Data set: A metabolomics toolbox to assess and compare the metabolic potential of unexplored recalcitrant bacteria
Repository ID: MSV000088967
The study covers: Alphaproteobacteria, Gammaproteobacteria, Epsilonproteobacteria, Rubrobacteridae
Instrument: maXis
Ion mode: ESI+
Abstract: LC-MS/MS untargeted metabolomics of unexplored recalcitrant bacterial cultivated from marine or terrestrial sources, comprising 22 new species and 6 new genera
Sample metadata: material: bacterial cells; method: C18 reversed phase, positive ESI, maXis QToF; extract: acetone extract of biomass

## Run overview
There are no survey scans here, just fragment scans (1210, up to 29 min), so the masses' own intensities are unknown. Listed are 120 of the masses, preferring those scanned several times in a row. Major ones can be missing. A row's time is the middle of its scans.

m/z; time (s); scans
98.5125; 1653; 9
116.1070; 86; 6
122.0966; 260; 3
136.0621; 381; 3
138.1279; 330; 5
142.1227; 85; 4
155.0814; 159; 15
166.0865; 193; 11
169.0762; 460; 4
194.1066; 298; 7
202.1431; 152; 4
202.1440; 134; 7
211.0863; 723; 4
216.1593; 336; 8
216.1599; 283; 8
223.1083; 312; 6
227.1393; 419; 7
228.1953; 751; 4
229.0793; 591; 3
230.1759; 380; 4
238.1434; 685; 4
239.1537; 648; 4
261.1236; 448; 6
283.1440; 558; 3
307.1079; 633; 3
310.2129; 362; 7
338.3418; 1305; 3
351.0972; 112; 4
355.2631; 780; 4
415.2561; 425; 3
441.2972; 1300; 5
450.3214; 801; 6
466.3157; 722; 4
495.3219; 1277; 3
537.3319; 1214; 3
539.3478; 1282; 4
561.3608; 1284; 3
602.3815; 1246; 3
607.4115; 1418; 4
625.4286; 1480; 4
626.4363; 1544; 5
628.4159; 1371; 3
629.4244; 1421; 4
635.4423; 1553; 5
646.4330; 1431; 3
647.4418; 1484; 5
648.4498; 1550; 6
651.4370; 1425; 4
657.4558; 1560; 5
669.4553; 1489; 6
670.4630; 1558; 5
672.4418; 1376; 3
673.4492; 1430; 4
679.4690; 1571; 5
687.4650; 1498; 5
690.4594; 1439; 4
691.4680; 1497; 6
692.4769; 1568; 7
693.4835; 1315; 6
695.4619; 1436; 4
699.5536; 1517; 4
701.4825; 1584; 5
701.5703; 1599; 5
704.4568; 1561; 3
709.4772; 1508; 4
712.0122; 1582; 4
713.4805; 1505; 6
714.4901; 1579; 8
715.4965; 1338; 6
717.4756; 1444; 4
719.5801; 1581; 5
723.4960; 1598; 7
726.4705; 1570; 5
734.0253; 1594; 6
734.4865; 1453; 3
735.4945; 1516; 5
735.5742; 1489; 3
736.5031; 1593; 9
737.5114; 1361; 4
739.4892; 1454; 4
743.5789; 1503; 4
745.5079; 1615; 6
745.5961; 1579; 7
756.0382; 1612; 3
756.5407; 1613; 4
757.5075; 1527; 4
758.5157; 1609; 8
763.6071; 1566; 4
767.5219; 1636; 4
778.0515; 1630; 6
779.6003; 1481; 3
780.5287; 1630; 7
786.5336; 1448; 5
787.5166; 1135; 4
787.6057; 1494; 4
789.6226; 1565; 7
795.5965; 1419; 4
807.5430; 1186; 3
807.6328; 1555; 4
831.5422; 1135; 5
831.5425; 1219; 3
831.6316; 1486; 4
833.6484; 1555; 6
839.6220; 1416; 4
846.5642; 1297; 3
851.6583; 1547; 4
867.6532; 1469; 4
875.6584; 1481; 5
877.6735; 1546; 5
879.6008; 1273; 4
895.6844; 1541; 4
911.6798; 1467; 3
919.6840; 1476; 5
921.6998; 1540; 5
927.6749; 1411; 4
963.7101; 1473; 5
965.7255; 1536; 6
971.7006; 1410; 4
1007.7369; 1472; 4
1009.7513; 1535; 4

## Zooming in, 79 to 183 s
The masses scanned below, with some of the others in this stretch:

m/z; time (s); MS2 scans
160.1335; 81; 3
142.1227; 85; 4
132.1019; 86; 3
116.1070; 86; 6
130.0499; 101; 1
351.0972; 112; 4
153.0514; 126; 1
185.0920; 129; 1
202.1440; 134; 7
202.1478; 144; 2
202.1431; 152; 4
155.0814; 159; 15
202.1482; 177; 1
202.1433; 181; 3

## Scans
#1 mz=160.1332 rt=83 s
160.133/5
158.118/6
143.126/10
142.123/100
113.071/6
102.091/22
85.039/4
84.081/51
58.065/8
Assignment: Peaks explained: 142.123 C8H16NO+, 102.091 C5H12NO+, 84.081 C5H10N+, 58.065 C3H8N+. Ion formula C8H18NO2+; adduct and structure open. Estimated probability 1.00.

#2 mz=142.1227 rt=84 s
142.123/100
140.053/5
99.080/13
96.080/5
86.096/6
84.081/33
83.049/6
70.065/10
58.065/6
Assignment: Assigned product ions: 99.080 C6H11O+, 86.096 C5H12N+, 84.081 C5H10N+, 83.049 C5H7O+, 70.065 C4H8N+, 58.065 C3H8N+. Ion formula C8H16NO+; adduct and structure open. Estimated probability 0.99.

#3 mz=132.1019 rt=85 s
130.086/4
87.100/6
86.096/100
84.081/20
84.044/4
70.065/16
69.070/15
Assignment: Mass differences fit CH2O2 to 86.096. Peaks explained: 86.096 C5H12N+, 84.081 C5H10N+. [M+H]+ of C6H13NO2; a weak lead is Leucine, CC(C)CC(N)C(=O)O or something close to it. Estimated probability 0.61. Likely class: Carboxylic acids and derivatives.

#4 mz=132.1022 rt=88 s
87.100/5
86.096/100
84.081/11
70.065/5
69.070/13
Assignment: Mass differences fit CH2O2 to 86.096. Assigned ions: 86.096 C5H12N+, 69.070 C5H9+. [M+H]+ of C6H13NO2; a weak lead is Leucine, CC(C)CC(N)C(=O)O or something close to it. Estimated probability 0.62. Likely class: Carboxylic acids and derivatives.

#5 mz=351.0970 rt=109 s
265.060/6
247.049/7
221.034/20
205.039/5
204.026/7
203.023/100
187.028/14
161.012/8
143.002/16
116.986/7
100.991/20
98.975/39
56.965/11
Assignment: Likely calcium adduct ion: CaC12H23O9+. Estimated probability 0.80.

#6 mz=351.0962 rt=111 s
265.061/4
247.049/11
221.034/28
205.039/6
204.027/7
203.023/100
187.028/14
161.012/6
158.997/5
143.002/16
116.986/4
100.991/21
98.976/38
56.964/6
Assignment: Likely calcium adduct ion: CaC12H23O9+. Estimated probability 0.80.

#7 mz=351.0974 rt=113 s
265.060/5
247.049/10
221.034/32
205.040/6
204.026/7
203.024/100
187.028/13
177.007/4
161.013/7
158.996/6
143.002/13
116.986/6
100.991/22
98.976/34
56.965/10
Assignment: Likely calcium adduct ion: CaC12H23O9+. Estimated probability 0.80.

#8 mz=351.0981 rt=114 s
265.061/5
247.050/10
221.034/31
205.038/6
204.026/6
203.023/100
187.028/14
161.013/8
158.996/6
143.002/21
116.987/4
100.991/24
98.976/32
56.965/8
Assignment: Likely calcium adduct ion: CaC12H23O9+. Estimated probability 0.80.

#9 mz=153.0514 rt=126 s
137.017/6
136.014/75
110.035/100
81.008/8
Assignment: The ion is best explained as C6H8F3O+.

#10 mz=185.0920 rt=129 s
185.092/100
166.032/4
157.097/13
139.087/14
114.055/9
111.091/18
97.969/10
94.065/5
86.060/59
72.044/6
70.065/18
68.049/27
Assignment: Fragment formulas: 111.091 C6H11N2+, 86.060 C4H8NO+, 68.049 C4H6N+. C8H13N2O3+; most likely C8H12N2O3 as [M+H]+. No structure assigned. Estimated probability 0.87. Likely class: Carboxylic acids and derivatives.
Structure candidates for C8H12N2O3 [M+H]+, most likely first:
- S,R,R-cyclo(Ala, OHPro), CC1N=C(O)C2CC(O)CN2C1=O: 0.47
- CN1CC(=O)N2CC(O)CC2C1=O: 0.08
- CC1NC(=O)C2C(O)CCN2C1=O (in silico): 0.03
- none of these: 0.42

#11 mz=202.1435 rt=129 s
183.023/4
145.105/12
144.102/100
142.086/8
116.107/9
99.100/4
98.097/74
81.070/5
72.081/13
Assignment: Assigned product ions: 144.102 C7H14NO2+, 98.097 C6H12N+. [M+H]+ of C10H19NO3, probably CC(=O)CC(C)NC(C(=O)O)C(C)C. Estimated probability 0.72. Likely class: Carboxylic acids and derivatives.
Structure candidates for C10H19NO3 [M+H]+, most likely first:
- CC(=O)CC(C)NC(C(=O)O)C(C)C: 0.72
- none of these: 0.28

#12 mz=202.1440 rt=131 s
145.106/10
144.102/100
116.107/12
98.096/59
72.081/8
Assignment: Fragment formulas: 144.102 C7H14NO2+, 98.096 C6H12N+. [M+H]+ of C10H19NO3, probably CC(=O)CC(C)NC(C(=O)O)C(C)C. Estimated probability 0.72. Likely class: Carboxylic acids and derivatives.
Structure candidates for C10H19NO3 [M+H]+, most likely first:
- CC(=O)CC(C)NC(C(=O)O)C(C)C: 0.72
- none of these: 0.28

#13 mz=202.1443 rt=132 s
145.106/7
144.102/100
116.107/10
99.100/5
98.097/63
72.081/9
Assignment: Assigned product ions: 144.102 C7H14NO2+, 98.097 C6H12N+. [M+H]+ of C10H19NO3, probably CC(=O)CC(C)NC(C(=O)O)C(C)C. Estimated probability 0.72. Likely class: Carboxylic acids and derivatives.
Structure candidates for C10H19NO3 [M+H]+, most likely first:
- CC(=O)CC(C)NC(C(=O)O)C(C)C: 0.72
- none of these: 0.28

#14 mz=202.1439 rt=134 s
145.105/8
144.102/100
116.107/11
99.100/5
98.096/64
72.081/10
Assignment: Fragments: 144.102 C7H14NO2+, 116.107 C6H14NO+, 98.096 C6H12N+, 72.081 C4H10N+. [M+H]+ of C10H19NO3, probably CC(=O)CC(C)NC(C(=O)O)C(C)C. Estimated probability 0.72. Likely class: Carboxylic acids and derivatives.
Structure candidates for C10H19NO3 [M+H]+, most likely first:
- CC(=O)CC(C)NC(C(=O)O)C(C)C: 0.72
- none of these: 0.28

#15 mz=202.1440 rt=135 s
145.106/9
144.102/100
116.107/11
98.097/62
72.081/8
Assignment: Fragments: 144.102 C7H14NO2+, 116.107 C6H14NO+, 98.097 C6H12N+, 72.081 C4H10N+. [M+H]+ of C10H19NO3, probably CC(=O)CC(C)NC(C(=O)O)C(C)C. Estimated probability 0.72. Likely class: Carboxylic acids and derivatives.
Structure candidates for C10H19NO3 [M+H]+, most likely first:
- CC(=O)CC(C)NC(C(=O)O)C(C)C: 0.72
- none of these: 0.28

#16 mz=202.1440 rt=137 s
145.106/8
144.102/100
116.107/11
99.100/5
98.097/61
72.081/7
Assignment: Assigned ions: 144.102 C7H14NO2+, 98.097 C6H12N+. [M+H]+ of C10H19NO3, probably CC(=O)CC(C)NC(C(=O)O)C(C)C. Estimated probability 0.72. Likely class: Carboxylic acids and derivatives.
Structure candidates for C10H19NO3 [M+H]+, most likely first:
- CC(=O)CC(C)NC(C(=O)O)C(C)C: 0.72
- none of these: 0.28

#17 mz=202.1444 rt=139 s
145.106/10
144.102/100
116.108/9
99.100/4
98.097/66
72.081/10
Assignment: [M+H]+ of C10H19NO3, probably CC(=O)CC(C)NC(C(=O)O)C(C)C. Estimated probability 0.72. Likely class: Carboxylic acids and derivatives.
Structure candidates for C10H19NO3 [M+H]+, most likely first:
- CC(=O)CC(C)NC(C(=O)O)C(C)C: 0.72
- none of these: 0.28

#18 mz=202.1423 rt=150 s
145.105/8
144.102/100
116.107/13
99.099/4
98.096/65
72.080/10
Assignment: Tentatively CC(=O)CC(C)NC(C(=O)O)C(C)C (C10H19NO3, [M+H]+). Estimated probability 0.64. Likely class: Carboxylic acids and derivatives. A better scan would help confirm this.
Structure candidates for C10H19NO3 [M+H]+, most likely first:
- CC(=O)CC(C)NC(C(=O)O)C(C)C: 0.64
- none of these: 0.36

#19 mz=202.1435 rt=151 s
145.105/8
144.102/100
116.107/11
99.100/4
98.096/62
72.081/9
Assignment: [M+H]+ of C10H19NO3, probably CC(=O)CC(C)NC(C(=O)O)C(C)C. Estimated probability 0.72. Likely class: Carboxylic acids and derivatives.
Structure candidates for C10H19NO3 [M+H]+, most likely first:
- CC(=O)CC(C)NC(C(=O)O)C(C)C: 0.72
- none of these: 0.28

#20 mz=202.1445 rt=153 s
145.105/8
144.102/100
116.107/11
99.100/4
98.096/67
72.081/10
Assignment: [M+H]+ of C10H19NO3, probably CC(=O)CC(C)NC(C(=O)O)C(C)C. Estimated probability 0.72. Likely class: Carboxylic acids and derivatives.
Structure candidates for C10H19NO3 [M+H]+, most likely first:
- CC(=O)CC(C)NC(C(=O)O)C(C)C: 0.72
- none of these: 0.28

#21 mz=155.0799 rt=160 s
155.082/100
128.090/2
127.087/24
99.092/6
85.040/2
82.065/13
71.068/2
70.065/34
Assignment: By mass alone: 127.087 C6H11N2O+, 99.092 C5H11N2+, 85.040 C3H5N2O+, 82.065 C5H8N+, 70.065 C4H8N+.

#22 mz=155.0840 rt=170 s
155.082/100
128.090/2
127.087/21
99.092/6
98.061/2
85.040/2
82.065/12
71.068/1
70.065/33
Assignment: By mass alone: 98.061 C5H8NO+.

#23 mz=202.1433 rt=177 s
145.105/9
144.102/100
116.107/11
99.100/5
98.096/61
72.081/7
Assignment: Assigned product ions: 144.102 C7H14NO2+, 116.107 C6H14NO+, 98.096 C6H12N+, 72.081 C4H10N+. [M+H]+ of C10H19NO3, probably CC(=O)CC(C)NC(C(=O)O)C(C)C. Estimated probability 0.72. Likely class: Carboxylic acids and derivatives.
Structure candidates for C10H19NO3 [M+H]+, most likely first:
- CC(=O)CC(C)NC(C(=O)O)C(C)C: 0.72
- none of these: 0.28

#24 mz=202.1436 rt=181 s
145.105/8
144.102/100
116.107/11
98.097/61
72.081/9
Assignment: Assigned ions: 144.102 C7H14NO2+, 116.107 C6H14NO+, 98.097 C6H12N+, 72.081 C4H10N+. [M+H]+ of C10H19NO3, probably CC(=O)CC(C)NC(C(=O)O)C(C)C. Estimated probability 0.72. Likely class: Carboxylic acids and derivatives.
Structure candidates for C10H19NO3 [M+H]+, most likely first:
- CC(=O)CC(C)NC(C(=O)O)C(C)C: 0.72
- none of these: 0.28

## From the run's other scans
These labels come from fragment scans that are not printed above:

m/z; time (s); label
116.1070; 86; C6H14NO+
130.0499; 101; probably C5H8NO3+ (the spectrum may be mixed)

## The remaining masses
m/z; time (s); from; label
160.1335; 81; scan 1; C8H18NO2+
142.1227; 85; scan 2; C8H16NO+
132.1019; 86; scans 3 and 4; tentatively Leucine or an isomer, C6H13NO2 [M+H]+
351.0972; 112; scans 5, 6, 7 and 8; probably a calcium adduct ion
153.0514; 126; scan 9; C6H8F3O+
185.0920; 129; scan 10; probably C8H12N2O3 [M+H]+
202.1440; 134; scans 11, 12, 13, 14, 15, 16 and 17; likely CC(=O)CC(C)NC(C(=O)O)C(C)C, C10H19NO3 [M+H]+
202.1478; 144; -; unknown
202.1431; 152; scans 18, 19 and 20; likely CC(=O)CC(C)NC(C(=O)O)C(C)C, C10H19NO3 [M+H]+
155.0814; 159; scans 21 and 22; unknown
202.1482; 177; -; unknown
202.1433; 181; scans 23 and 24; likely CC(=O)CC(C)NC(C(=O)O)C(C)C, C10H19NO3 [M+H]+